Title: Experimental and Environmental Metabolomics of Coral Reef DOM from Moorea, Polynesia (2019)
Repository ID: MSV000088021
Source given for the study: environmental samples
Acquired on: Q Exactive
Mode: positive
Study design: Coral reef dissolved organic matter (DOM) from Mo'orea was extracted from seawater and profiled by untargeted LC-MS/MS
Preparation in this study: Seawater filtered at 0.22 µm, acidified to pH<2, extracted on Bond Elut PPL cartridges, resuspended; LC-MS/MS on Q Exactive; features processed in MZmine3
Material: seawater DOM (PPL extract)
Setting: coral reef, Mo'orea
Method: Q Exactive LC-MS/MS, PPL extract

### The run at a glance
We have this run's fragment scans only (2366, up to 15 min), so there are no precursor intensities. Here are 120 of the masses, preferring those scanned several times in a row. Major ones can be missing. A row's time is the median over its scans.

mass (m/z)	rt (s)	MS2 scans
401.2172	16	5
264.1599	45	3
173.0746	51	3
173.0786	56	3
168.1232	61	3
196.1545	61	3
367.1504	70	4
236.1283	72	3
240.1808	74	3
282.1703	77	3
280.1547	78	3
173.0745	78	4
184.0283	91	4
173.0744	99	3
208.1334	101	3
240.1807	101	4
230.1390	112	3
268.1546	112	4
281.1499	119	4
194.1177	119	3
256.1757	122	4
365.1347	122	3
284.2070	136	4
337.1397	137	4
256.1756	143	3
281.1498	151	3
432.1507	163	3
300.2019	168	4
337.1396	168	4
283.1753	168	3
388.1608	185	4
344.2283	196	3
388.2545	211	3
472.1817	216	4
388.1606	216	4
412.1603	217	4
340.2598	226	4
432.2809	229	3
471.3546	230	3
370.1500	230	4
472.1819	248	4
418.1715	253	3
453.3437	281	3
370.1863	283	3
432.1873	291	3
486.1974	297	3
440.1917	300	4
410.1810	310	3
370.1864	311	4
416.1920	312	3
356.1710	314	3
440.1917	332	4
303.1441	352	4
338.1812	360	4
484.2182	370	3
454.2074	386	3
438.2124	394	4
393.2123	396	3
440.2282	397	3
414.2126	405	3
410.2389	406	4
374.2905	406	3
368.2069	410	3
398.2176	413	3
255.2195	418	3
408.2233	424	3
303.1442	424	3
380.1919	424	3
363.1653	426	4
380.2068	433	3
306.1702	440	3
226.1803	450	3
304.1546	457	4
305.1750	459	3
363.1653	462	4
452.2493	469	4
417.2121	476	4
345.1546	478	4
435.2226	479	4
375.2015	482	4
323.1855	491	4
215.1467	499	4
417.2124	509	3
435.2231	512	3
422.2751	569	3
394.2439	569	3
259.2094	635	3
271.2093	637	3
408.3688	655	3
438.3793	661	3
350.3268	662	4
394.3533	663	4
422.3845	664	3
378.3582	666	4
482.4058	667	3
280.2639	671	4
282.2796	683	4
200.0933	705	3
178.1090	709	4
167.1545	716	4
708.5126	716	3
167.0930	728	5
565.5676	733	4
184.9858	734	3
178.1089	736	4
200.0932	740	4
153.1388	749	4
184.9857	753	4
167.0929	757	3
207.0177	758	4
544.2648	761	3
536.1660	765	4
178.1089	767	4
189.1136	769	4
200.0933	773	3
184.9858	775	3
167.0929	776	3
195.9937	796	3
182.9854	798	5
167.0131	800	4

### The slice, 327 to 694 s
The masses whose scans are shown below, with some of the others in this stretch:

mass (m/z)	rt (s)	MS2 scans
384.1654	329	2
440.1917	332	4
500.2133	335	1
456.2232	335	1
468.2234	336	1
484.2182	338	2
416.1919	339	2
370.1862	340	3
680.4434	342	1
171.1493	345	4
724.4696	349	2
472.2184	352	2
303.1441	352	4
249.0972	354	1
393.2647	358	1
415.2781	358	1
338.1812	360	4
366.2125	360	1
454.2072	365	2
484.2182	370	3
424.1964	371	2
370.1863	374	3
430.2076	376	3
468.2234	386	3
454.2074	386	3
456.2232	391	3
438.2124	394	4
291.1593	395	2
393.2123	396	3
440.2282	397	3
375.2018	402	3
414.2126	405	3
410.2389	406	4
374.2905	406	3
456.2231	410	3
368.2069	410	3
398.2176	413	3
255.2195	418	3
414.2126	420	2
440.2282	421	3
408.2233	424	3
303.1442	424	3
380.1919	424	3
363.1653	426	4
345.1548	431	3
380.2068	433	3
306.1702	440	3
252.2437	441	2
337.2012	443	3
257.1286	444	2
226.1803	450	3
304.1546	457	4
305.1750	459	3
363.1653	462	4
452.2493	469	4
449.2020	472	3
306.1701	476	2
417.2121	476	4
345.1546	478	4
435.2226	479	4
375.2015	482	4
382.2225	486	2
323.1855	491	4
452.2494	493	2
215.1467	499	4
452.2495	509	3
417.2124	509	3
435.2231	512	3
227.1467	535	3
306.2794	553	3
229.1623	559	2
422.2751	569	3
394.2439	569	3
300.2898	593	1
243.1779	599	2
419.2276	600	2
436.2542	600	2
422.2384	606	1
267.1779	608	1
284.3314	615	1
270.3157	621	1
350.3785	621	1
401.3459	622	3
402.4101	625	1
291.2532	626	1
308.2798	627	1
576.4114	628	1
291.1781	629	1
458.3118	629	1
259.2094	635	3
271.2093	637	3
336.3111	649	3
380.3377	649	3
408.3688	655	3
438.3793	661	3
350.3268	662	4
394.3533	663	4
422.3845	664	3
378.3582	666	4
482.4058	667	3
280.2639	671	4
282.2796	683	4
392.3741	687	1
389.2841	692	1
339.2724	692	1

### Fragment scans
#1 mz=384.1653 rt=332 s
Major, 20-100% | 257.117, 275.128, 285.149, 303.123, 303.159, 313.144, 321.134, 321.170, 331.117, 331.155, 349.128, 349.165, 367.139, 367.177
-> Ion C18H26NO8+, likely [M+NH4]+ of C18H22O8; structure open. Confidence 0.96.
Fragment ions: 257.117: C16H17O3+ | 275.128: C16H19O4+ (C2H7NO4 lost) | 303.123: C17H19O5+ | 321.134: C17H21O6+ (CH5NO2 lost) | 331.117: C18H19O6+ (2 H2O + NH3 lost) | 349.128: C18H21O7+ (H2O + NH3 lost) | 367.139: C18H23O8+ (NH3 lost)

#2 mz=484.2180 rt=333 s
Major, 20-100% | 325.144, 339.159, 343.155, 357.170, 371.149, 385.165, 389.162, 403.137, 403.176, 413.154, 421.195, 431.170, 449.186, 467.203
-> Composition C23H34NO10+; not identified further. Confidence 0.95.
Fragment ions: 325.144: C20H21O4+ | 339.159: C21H23O4+ | 343.155: C20H23O5+ | 357.170: C21H25O5+ | 371.149: C21H23O6+ | 385.165: C22H25O6+ | 403.176: C22H27O7+ | 421.195: C18H31NO10+• | 431.170: C23H27O8+ (2 H2O + NH3 lost)

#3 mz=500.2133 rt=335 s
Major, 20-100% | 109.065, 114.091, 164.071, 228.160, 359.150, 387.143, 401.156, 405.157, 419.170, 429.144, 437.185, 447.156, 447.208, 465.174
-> Composition C23H34NO11+; not identified further.

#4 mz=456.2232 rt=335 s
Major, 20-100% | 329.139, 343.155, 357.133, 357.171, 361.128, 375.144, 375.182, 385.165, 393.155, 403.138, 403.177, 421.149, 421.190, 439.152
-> Ion C22H34NO9+, likely [M+NH4]+ of C22H30O9; structure open. Confidence 0.95.
Fragment ions: 329.139: C19H21O5+ | 343.155: C20H23O5+ | 357.133: C20H21O6+ | 357.171: C21H25O5+ | 361.128: C19H21O7+ | 375.144: C20H23O7+ | 375.182: C21H27O6+ | 385.165: C22H25O6+ | 393.155: C20H25O8+ | 403.177: C22H27O7+ (2 H2O + NH3 lost)

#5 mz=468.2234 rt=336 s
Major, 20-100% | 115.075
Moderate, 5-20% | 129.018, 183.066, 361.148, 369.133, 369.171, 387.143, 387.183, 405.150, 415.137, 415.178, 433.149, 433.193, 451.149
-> Ion C23H34NO9+, likely [M+NH4]+ of C23H30O9; structure open. This scan alone may not settle the call. Confidence 0.90.
Fragment ions: 115.075: C6H11O2+ | 129.018: C5H5O4+ | 183.066: C9H11O4+ | 369.133: C21H21O6+ | 369.171: C22H25O5+ | 387.143: C21H23O7+

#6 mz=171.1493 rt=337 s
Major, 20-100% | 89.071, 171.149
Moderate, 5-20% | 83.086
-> Ion C9H19N2O+, likely [M+H]+ of C9H18N2O; structure open. Confidence 0.93.
Fragment ions: 83.086: C6H11+ (C3H8N2O lost) | 89.071: C3H9N2O+ (C6H10 lost) | 171.149: C9H19N2O+ (precursor)
Chance of each structure for C9H18N2O [M+H]+: 2-amino-N-cyclohexylpropanamide, CC(N)C(=O)NC1CCCCC1: 0.08 | 2-(methylamino)-N-(1-methylcyclopentyl)acetamide, CNCC(=O)NC1(C)CCCC1: 0.04 | 1-Cyclohexyl-3-ethylurea, CCNC(=O)NC1CCCCC1: 0.04 | other: 0.84

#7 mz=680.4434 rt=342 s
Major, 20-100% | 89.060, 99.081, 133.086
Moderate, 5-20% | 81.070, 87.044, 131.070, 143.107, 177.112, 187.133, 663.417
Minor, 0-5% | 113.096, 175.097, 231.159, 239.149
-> Tentatively OCCOCCOCCOCCOCCOCCOCCCCOCCOCCOCCOCCOCCOCCOCCO or a related isomer (C30H62O15, [M+NH4]+). Confidence 0.52. Class: Organooxygen compounds.
Fragment ions: 81.070: C6H9+ | 87.044: C4H7O2+ | 89.060: C4H9O2+ | 99.081: C6H11O+ | 131.070: C6H11O3+ | 133.086: C6H13O3+ | 143.107: C8H15O2+ | 177.112: C8H17O4+ | 187.133: C10H19O3+ | 663.417: C30H63O15+ (NH3 lost)

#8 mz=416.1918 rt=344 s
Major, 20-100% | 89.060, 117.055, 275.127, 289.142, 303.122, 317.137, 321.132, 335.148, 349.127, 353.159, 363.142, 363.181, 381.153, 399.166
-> Ion C19H30NO9+, likely [M+NH4]+ of C19H26O9; structure open.

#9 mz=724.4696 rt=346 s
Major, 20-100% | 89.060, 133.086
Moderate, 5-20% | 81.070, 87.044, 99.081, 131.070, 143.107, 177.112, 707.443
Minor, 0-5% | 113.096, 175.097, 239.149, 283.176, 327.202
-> Ion C32H70NO16+, likely [M+NH4]+ of C32H66O16; structure open. Confidence 0.80. Class: Organooxygen compounds.
Fragment ions: 81.070: C6H9+ | 87.044: C4H7O2+ | 89.060: C4H9O2+ | 99.081: C6H11O+ | 113.096: C7H13O+ | 131.070: C6H11O3+ | 133.086: C6H13O3+ | 143.107: C8H15O2+ | 177.112: C8H17O4+ | 283.176: C12H27O7+ | 707.443: C32H67O16+ (NH3 lost)

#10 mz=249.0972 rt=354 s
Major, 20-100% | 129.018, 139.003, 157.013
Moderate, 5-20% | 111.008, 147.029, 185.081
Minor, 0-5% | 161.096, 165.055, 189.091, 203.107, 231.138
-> Tentatively 2-(2-butoxy-2-oxoethyl)-2-hydroxybutanedioic acid, CCCCOC(=O)CC(O)(CC(=O)O)C(=O)O or a related isomer (C10H16O7, [M+H]+). Confidence 0.51.
Fragment ions: 111.008: C5H3O3+ | 129.018: C5H5O4+ (C5H12O3 lost) | 147.029: C5H7O5+ (C5H10O2 lost) | 185.081: C9H13O4+ (CH2O2 + H2O lost)
Chance of each structure for C10H16O7 [M+H]+: 2-(2-butoxy-2-oxoethyl)-2-hydroxybutanedioic acid, CCCCOC(=O)CC(O)(CC(=O)O)C(=O)O: 0.46 | other: 0.54

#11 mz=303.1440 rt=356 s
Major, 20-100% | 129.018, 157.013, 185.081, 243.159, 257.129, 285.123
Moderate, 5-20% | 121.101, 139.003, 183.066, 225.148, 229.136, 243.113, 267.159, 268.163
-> Ion C14H23O7+, likely [M+H]+ of C14H22O7; structure open. Confidence 0.72.
Fragment ions: 121.101: C9H13+ (C5H10O7 lost) | 129.018: C5H5O4+ (C9H18O3 lost) | 157.013: C6H5O5+ (C8H18O2 lost) | 183.066: C9H11O4+ (C5H12O3 lost) | 185.081: C9H13O4+ (C5H10O3 lost) | 225.148: C13H21O3+ (CH2O4 lost)

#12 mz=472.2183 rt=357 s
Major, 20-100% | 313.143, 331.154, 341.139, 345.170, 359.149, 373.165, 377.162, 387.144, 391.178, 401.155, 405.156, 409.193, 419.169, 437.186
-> Composition C22H34NO10+; not identified further. Confidence 0.99.
Fragment ions: 313.143: C19H21O4+ | 331.154: C19H23O5+ | 341.139: C20H21O5+ | 345.170: C20H25O5+ | 359.149: C20H23O6+ | 373.165: C21H25O6+ | 387.144: C21H23O7+ | 405.156: C21H25O8+

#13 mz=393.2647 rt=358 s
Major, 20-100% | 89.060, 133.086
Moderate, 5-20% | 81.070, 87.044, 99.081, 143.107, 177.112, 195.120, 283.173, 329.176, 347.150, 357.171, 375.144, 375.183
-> Best ion formula, uncertain: C23H37O5+. Confidence 0.70.
Fragment ions: 81.070: C6H9+ | 87.044: C4H7O2+ | 99.081: C6H11O+ | 143.107: C8H15O2+

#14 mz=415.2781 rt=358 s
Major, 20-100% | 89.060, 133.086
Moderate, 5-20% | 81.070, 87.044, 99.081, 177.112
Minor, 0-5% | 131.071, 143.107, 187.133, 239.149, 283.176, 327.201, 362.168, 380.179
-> Small ions: 133.086 C6H13O3+, 99.081 C6H11O+, 89.060 C4H9O2+, 87.044 C4H7O2+, 81.070 C6H9+. No confident formula. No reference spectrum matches.

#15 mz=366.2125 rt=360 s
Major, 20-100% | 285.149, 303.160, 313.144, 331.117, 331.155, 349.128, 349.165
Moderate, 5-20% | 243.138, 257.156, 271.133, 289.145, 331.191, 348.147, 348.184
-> Best ion formula, uncertain: C16H32NO8+. Another ion of the same compound would help confirm this. Some main peaks are unassigned, so the spectrum may be mixed.

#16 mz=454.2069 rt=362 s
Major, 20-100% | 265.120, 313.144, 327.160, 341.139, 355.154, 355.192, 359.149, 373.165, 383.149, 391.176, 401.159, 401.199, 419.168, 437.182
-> Ion C22H32NO9+, likely [M+NH4]+ of C22H28O9; structure open. Confidence 0.97.
Fragment ions: 313.144: C19H21O4+ | 327.160: C20H23O4+ | 341.139: C20H21O5+ | 355.154: C21H23O5+ | 359.149: C20H23O6+ | 373.165: C21H25O6+ | 383.149: C22H23O6+ | 391.176: C21H27O7+ (CH5NO2 lost) | 401.159: C22H25O7+ (2 H2O + NH3 lost) | 437.182: C22H29O9+ (NH3 lost)

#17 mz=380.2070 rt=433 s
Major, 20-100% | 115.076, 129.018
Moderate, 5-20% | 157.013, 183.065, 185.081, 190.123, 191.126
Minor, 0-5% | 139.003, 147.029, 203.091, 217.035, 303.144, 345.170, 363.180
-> Composition C20H30NO6+; not identified further. Confidence 0.96.
Fragment ions: 115.076: C6H11O2+ | 129.018: C5H5O4+ | 157.013: C6H5O5+ | 183.065: C9H11O4+ (C11H19NO2 lost) | 185.081: C9H13O4+ (C11H17NO2 lost) | 190.123: C12H16NO+ (C8H14O5 lost)

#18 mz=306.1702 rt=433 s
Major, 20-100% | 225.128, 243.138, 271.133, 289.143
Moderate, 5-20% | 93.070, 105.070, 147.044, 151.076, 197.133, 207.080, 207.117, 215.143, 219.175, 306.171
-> Ion C17H24NO4+, likely [M+NH4]+ of C17H20O4; structure open. Confidence 0.99.
Fragment ions: 93.070: C7H9+ | 105.070: C8H9+ | 147.044: C9H7O2+ (C8H17NO2 lost) | 151.076: C9H11O2+ (C8H13NO2 lost) | 197.133: C15H17+ (C2H7NO4 lost) | 207.080: C15H11O+ | 207.117: C16H15+ | 215.143: C15H19O+ (C2H5NO3 lost) | 219.175: C15H23O+ (C2HNO3 lost) | 225.128: C16H17O+ | 243.138: C16H19O2+ (CH5NO2 lost) | 271.133: C17H19O3+ (H2O + NH3 lost) | 289.143: C17H21O4+ (NH3 lost) | 306.171: C17H24NO4+ (precursor)

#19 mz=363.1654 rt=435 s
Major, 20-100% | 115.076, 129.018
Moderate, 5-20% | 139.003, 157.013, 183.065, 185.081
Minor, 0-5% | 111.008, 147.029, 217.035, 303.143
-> Ion C16H27O9+, likely [M+H]+ of C16H26O9; structure open. Confidence 1.00. Class: Carboxylic acids and derivatives.
Fragment ions: 115.076: C6H11O2+ | 129.018: C5H5O4+ | 157.013: C6H5O5+ | 183.065: C9H11O4+ (C7H16O5 lost) | 185.081: C9H13O4+ (C7H14O5 lost)

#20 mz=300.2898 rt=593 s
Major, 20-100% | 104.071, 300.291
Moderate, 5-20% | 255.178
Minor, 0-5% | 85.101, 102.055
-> Ion C18H38NO2+, likely [M+H]+ of C18H37NO2; structure open. Confidence 0.70.
Fragment ions: 85.101: C6H13+ | 104.071: C4H10NO2+ (C14H28 lost) | 300.291: C18H38NO2+ (precursor)

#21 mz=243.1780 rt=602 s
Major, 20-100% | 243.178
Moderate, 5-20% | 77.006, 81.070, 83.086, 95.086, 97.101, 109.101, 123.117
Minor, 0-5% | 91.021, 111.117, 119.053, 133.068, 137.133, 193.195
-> Ion C14H27OS+, likely [M+H]+ of C14H26OS; structure open. Confidence 0.79.
Fragment ions: 77.006: C2H5OS+ (C12H22 lost) | 81.070: C6H9+ (C8H18OS lost) | 83.086: C6H11+ (C8H16OS lost) | 91.021: C3H7OS+ (C11H20 lost) | 95.086: C7H11+ (C7H16OS lost) | 97.101: C7H13+ (C7H14OS lost) | 109.101: C8H13+ (C6H14OS lost) | 111.117: C8H15+ (C6H12OS lost) | 119.053: C5H11OS+ (C9H16 lost) | 123.117: C9H15+ (C5H12OS lost) | 133.068: C6H13OS+ (C8H14 lost) | 137.133: C10H17+ (C4H10OS lost) | 193.195: C14H25+ (H2OS lost) | 243.178: C14H27OS+ (precursor)

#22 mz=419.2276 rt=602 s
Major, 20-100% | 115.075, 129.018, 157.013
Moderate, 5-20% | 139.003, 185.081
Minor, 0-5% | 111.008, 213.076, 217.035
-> Tentatively CCCCOC(=O)COC(=O)CC(O)(CC(=O)OCCCC)C(=O)OCCCC or a related isomer (C20H34O9, [M+H]+). Confidence 0.51. Class: Carboxylic acids and derivatives.
Fragment ions: 115.075: C6H11O2+ | 129.018: C5H5O4+ | 157.013: C6H5O5+ | 185.081: C9H13O4+ | 217.035: C8H9O7+

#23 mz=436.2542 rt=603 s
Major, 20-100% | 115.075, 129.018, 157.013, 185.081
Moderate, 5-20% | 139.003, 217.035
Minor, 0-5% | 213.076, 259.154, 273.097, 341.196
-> Comes out with scan 22, and the two masses fit one molecule, C20H34O9, as [M+H]+ there and [M+NH4]+ here. Tentatively CCCCOC(=O)COC(=O)CC(O)(CC(=O)OCCCC)C(=O)OCCCC or a related isomer (C20H34O9, [M+NH4]+). Confidence 0.52. Class: Carboxylic acids and derivatives.
Fragment ions: 115.075: C6H11O2+ | 129.018: C5H5O4+ | 157.013: C6H5O5+ | 185.081: C9H13O4+ | 217.035: C8H9O7+

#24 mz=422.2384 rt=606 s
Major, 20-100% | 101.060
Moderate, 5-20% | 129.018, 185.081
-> Ion C19H36NO9+, likely [M+NH4]+ of C19H32O9; structure open. Confidence 0.78.
Fragment ions: 101.060: C5H9O2+ | 129.018: C5H5O4+ | 185.081: C9H13O4+

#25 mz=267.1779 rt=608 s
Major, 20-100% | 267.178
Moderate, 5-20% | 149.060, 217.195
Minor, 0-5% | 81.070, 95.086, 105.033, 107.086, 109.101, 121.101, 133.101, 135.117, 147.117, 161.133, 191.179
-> Best ion formula, uncertain: C16H27OS+. This scan alone may not settle the call. Confidence 0.81.
Fragment ions: 81.070: C6H9+ (C10H18OS lost) | 95.086: C7H11+ (C9H16OS lost) | 105.033: C7H5O+ | 107.086: C8H11+ (C8H16OS lost) | 109.101: C8H13+ (C8H14OS lost) | 121.101: C9H13+ (C7H14OS lost) | 133.101: C10H13+ (C6H14OS lost) | 135.117: C10H15+ (C6H12OS lost) | 147.117: C11H15+ (C5H12OS lost) | 161.133: C12H17+ (C4H10OS lost) | 191.179: C14H23+ (C2H4OS lost) | 217.195: C16H25+ (H2OS lost) | 267.178: C16H27OS+ (precursor)

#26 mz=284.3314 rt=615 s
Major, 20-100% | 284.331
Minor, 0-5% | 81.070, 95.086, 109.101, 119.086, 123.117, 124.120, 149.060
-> Best ion formula, uncertain: C19H42N+.

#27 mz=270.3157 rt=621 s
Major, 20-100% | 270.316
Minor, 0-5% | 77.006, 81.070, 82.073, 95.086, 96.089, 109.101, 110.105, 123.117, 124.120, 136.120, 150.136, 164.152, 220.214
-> Composition C18H40N+; not identified further. This scan alone may not settle the call.

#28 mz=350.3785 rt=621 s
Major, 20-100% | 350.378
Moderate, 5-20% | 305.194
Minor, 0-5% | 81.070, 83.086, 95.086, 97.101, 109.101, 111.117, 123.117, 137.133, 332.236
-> Small ions: 137.133 C10H17+, 123.117 C9H15+, 111.117 C8H15+, 109.101 C8H13+, 97.101 C7H13+, 95.086 C7H11+, 83.086 C6H11+, 81.070 C6H9+. No confident formula. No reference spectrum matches.

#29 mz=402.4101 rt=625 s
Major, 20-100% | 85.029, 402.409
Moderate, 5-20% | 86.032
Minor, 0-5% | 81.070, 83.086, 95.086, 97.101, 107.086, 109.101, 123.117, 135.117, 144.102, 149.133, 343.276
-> Small ions: 109.101 C8H13+, 95.086 C7H11+, 85.029 C4H5O2+, 81.070 C6H9+. No confident formula. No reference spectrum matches.

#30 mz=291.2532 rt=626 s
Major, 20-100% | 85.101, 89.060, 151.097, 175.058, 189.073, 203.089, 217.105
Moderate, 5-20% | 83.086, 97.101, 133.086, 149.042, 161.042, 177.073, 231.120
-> Tentatively 2-[2-(2-decoxyethoxy)ethoxy]ethanol, CCCCCCCCCCOCCOCCOCCO or a related isomer (C16H34O4, [M+H]+). Confidence 0.53. Class: Organooxygen compounds.
Fragment ions: 83.086: C6H11+ | 85.101: C6H13+ | 97.101: C7H13+ | 151.097: C6H15O4+ (C10H20 lost)

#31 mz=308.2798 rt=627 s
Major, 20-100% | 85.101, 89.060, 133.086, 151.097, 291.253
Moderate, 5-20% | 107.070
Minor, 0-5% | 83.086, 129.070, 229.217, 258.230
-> Elutes with scan 30, and the two masses fit one molecule, C16H34O4, as [M+H]+ there and [M+NH4]+ here. Tentatively 2-[2-(2-decoxyethoxy)ethoxy]ethanol, CCCCCCCCCCOCCOCCOCCO or a related isomer (C16H34O4, [M+NH4]+). Confidence 0.56. Class: Organooxygen compounds.
Fragment ions: 85.101: C6H13+ | 107.070: C4H11O3+ | 151.097: C6H15O4+ (C10H23N lost) | 291.253: C16H35O4+ (NH3 lost)

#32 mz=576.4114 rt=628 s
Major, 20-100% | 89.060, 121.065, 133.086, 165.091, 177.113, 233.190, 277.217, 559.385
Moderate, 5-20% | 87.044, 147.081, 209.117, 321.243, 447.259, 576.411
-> [M+NH4]+ of C30H54O9; best candidate, uncertain: Anapoe-X-114, CC(C)(C)CC(C)(C)c1ccc(OCCOCCOCCOCCOCCOCCOCCOCCO)cc1. Confidence 0.53.
Fragment ions: 87.044: C4H7O2+ | 89.060: C4H9O2+ | 121.065: C8H9O+ | 133.086: C6H13O3+ | 147.081: C10H11O+ | 165.091: C10H13O2+ | 177.113: C8H17O4+ | 209.117: C12H17O3+ | 233.190: C16H25O+ | 277.217: C18H29O2+ | 447.259: C22H39O9+ (C8H19N lost) | 559.385: C30H55O9+ (NH3 lost) | 576.411: C30H58NO9+ (precursor)
Chance of each structure for C30H54O9 [M+NH4]+: Anapoe-X-114, CC(C)(C)CC(C)(C)c1ccc(OCCOCCOCCOCCOCCOCCOCCOCCO)cc1: 0.53 | CCCCCCCCc1ccc(OCCOCCOCCOCCOCCOCCOCCOCCO)cc1: 0.11 | other: 0.36

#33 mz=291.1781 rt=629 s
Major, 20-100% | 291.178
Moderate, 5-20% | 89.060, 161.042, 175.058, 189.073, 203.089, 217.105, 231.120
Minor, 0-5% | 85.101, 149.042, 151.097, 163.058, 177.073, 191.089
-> Best ion formula, uncertain: C18H27OS+. Confidence 0.90.
Fragment ions: 85.101: C6H13+ | 149.042: C9H9S+ (C9H18O lost) | 161.042: C10H9S+ (C8H18O lost) | 163.058: C10H11S+ (C8H16O lost) | 175.058: C11H11S+ (C7H16O lost) | 177.073: C11H13S+ (C7H14O lost) | 189.073: C12H13S+ (C6H14O lost) | 191.089: C12H15S+ (C6H12O lost) | 203.089: C13H15S+ (C5H12O lost) | 217.105: C14H17S+ (C4H10O lost) | 231.120: C15H19S+ (C3H8O lost) | 291.178: C18H27OS+ (precursor)

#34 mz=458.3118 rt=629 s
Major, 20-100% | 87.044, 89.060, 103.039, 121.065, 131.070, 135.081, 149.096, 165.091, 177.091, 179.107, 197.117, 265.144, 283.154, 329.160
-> Ion C24H44NO7+, likely [M+NH4]+ of C24H40O7; structure open. Confidence 0.83.
Fragment ions: 87.044: C4H7O2+ | 103.039: C4H7O3+ | 121.065: C8H9O+ | 131.070: C6H11O3+ | 135.081: C9H11O+ | 149.096: C10H13O+ | 165.091: C10H13O2+ | 177.091: C11H13O2+ | 179.107: C11H15O2+ | 197.117: C11H17O3+ | 283.154: C15H23O5+ (C9H21NO2 lost) | 329.160: C16H25O7+ (C8H19N lost)
Chance of each structure for C24H40O7 [M+NH4]+: CC(C)(C)CC(C)(C)c1ccc(OCCOCCOCCOCCOCC(=O)O)cc1 (in silico): 0.12 | CCCCCC(C)(C)c1ccc(OCCOCCOCCOCCOCC(=O)O)cc1: 0.10 | other: 0.78

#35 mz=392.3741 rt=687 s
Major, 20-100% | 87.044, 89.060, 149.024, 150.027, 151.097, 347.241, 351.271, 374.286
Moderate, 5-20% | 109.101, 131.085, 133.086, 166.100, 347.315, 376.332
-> Ion C22H50NO4+, likely [M+NH4]+ of C22H46O4; structure open.

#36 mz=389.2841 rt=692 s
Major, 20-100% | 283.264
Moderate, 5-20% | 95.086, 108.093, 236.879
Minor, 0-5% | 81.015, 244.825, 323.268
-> Best ion formula, uncertain: C28H37O+. Another ion of the same compound would help confirm this. Some main peaks are unassigned, so the spectrum may be mixed.

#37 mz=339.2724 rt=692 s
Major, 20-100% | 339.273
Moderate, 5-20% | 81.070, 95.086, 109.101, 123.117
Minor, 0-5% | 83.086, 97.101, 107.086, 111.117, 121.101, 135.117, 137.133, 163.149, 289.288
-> Formula candidates: C21H39OS+, score 0.71. Under C21H39OS+: peaks explained: 289.288 C21H37+, 163.149 C12H19+, 137.133 C10H17+, 135.117 C10H15+, 123.117 C9H15+, 121.101 C9H13+, 111.117 C8H15+, 109.101 C8H13+, 107.086 C8H11+, 97.101 C7H13+, 95.086 C7H11+, 83.086 C6H11+, 81.070 C6H9+. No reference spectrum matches.

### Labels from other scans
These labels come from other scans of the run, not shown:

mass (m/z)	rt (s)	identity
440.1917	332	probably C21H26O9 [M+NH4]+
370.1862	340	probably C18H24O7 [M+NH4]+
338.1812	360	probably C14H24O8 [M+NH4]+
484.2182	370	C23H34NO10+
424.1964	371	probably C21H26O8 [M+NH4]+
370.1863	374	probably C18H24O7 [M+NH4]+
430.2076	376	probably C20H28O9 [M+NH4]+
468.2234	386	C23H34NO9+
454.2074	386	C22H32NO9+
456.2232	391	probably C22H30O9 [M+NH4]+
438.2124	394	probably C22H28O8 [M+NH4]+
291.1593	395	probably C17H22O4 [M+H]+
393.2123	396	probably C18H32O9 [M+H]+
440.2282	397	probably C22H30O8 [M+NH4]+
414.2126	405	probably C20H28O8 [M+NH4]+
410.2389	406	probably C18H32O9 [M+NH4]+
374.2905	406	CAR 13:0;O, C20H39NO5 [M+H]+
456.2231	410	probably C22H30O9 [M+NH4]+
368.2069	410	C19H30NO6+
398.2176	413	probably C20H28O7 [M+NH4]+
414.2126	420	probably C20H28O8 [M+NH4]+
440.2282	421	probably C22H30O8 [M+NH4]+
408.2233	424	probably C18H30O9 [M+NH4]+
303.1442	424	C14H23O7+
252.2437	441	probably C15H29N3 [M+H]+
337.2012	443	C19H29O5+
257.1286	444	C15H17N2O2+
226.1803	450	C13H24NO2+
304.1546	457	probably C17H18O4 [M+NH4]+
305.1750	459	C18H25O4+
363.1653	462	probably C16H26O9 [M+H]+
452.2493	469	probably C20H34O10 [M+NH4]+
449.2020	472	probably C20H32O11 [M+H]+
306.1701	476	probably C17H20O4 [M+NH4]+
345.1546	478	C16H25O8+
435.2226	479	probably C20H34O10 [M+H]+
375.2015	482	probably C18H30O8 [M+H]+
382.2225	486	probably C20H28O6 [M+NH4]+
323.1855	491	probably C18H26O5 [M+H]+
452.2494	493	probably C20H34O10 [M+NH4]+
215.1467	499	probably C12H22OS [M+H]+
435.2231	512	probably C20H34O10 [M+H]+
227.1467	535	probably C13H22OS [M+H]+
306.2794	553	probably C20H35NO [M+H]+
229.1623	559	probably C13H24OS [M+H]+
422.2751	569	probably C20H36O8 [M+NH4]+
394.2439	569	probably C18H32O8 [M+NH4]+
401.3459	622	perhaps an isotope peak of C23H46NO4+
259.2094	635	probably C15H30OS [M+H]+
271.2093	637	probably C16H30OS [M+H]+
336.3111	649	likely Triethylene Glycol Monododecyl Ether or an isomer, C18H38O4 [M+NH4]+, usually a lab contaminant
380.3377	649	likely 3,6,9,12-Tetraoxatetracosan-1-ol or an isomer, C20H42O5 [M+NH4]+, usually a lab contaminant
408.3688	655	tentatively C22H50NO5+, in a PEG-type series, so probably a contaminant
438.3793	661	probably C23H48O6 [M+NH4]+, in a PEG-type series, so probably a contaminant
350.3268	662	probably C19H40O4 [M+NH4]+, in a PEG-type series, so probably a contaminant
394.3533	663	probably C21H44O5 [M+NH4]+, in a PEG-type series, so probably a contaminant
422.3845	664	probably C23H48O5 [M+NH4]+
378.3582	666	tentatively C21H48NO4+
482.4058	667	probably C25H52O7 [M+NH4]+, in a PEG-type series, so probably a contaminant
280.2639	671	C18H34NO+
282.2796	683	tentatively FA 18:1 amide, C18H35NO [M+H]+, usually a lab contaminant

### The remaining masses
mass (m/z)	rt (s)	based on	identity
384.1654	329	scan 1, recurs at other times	probably C18H22O8 [M+NH4]+ (perhaps background, or a peak's tail)
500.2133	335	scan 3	probably C23H34NO11+
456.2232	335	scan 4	probably C22H30O9 [M+NH4]+
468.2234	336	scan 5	probably C23H30O9 [M+NH4]+
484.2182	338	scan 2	C23H34NO10+
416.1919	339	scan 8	probably C19H26O9 [M+NH4]+
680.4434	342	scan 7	tentatively OCCOCCOCCOCCOCCOCCOCCCCOCCOCCOCCOCCOCCOCCOCCO or an isomer, C30H62O15 [M+NH4]+, usually a lab contaminant
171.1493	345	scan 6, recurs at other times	probably C9H18N2O [M+H]+ (perhaps background, or a peak's tail)
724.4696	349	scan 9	probably C32H66O16 [M+NH4]+, in a PEG-type series, so probably a contaminant
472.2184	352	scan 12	C22H34NO10+
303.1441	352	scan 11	probably C14H22O7 [M+H]+
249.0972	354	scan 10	tentatively 2-(2-butoxy-2-oxoethyl)-2-hydroxybutanedioic acid or an isomer, C10H16O7 [M+H]+
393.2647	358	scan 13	tentatively C23H37O5+
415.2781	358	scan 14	unknown
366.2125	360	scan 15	tentatively C16H32NO8+ (the spectrum may be mixed)
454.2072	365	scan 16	probably C22H28O9 [M+NH4]+
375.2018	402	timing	probably [M+H-H2O]+ of the molecule that gives 410.2389 (C18H32O9)
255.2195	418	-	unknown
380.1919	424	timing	probably [M+NH4]+ of the molecule that gives 363.1653 (C16H26O9)
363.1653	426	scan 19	probably C16H26O9 [M+H]+
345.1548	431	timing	probably [M+H-H2O]+ of the molecule that gives 363.1653 (C16H26O9)
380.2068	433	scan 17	C20H30NO6+
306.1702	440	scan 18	probably C17H20O4 [M+NH4]+
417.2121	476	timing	probably [M+H-H2O]+ of the molecule that gives 435.2226 (C20H34O10)
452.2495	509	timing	probably [M+NH4]+ of the molecule that gives 435.2231 (C20H34O10)
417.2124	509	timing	probably [M+H-H2O]+ of the molecule that gives 435.2231 (C20H34O10)
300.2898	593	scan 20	probably C18H37NO2 [M+H]+
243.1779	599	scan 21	probably C14H26OS [M+H]+
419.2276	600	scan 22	tentatively CCCCOC(=O)COC(=O)CC(O)(CC(=O)OCCCC)C(=O)OCCCC or an isomer, C20H34O9 [M+H]+, usually a lab contaminant
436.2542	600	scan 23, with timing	probably [M+NH4]+ of the molecule that gives 419.2276 (C20H34O9), usually a lab contaminant
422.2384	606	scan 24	probably C19H32O9 [M+NH4]+
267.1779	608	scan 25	tentatively C16H27OS+
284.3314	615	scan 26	tentatively C19H42N+
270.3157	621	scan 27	probably C18H40N+
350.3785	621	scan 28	unknown
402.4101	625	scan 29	unknown
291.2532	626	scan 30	tentatively 2-[2-(2-decoxyethoxy)ethoxy]ethanol or an isomer, C16H34O4 [M+H]+, usually a lab contaminant
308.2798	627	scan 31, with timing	probably [M+NH4]+ of the molecule that gives 291.2532 (tentatively 2-[2-(2-decoxyethoxy)ethoxy]ethanol or an isomer), usually a lab contaminant
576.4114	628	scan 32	tentatively Anapoe-X-114, C30H54O9 [M+NH4]+, usually a lab contaminant
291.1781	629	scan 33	tentatively C18H27OS+
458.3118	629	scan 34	probably C24H40O7 [M+NH4]+
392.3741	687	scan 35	probably C22H46O4 [M+NH4]+
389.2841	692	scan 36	tentatively C28H37O+ (the spectrum may be mixed)
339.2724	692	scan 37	unknown

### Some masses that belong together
- At 406 s, 2 masses probably come from one molecule, C18H32O9: 410.2389 [M+NH4]+ and 375.2018 [M+H-H2O]+.
- At 426 s, 3 masses probably come from one molecule, C16H26O9: 363.1653 [M+H]+, 380.1919 [M+NH4]+ and 345.1548 [M+H-H2O]+.
- At 479 s, 2 masses probably come from one molecule, C20H34O10: 435.2226 [M+H]+ and 417.2121 [M+H-H2O]+.
- At 512 s, 3 masses probably come from one molecule, C20H34O10: 435.2231 [M+H]+, 452.2495 [M+NH4]+ and 417.2124 [M+H-H2O]+.
- At 600 s, 2 masses probably come from one molecule, tentatively CCCCOC(=O)COC(=O)CC(O)(CC(=O)OCCCC)C(=O)OCCCC or an isomer (C20H34O9), usually a lab contaminant: 419.2276 [M+H]+ and 436.2542 [M+NH4]+.
- At 626 s, 2 masses probably come from one molecule, tentatively 2-[2-(2-decoxyethoxy)ethoxy]ethanol or an isomer (C16H34O4), usually a lab contaminant: 291.2532 [M+H]+ and 308.2798 [M+NH4]+.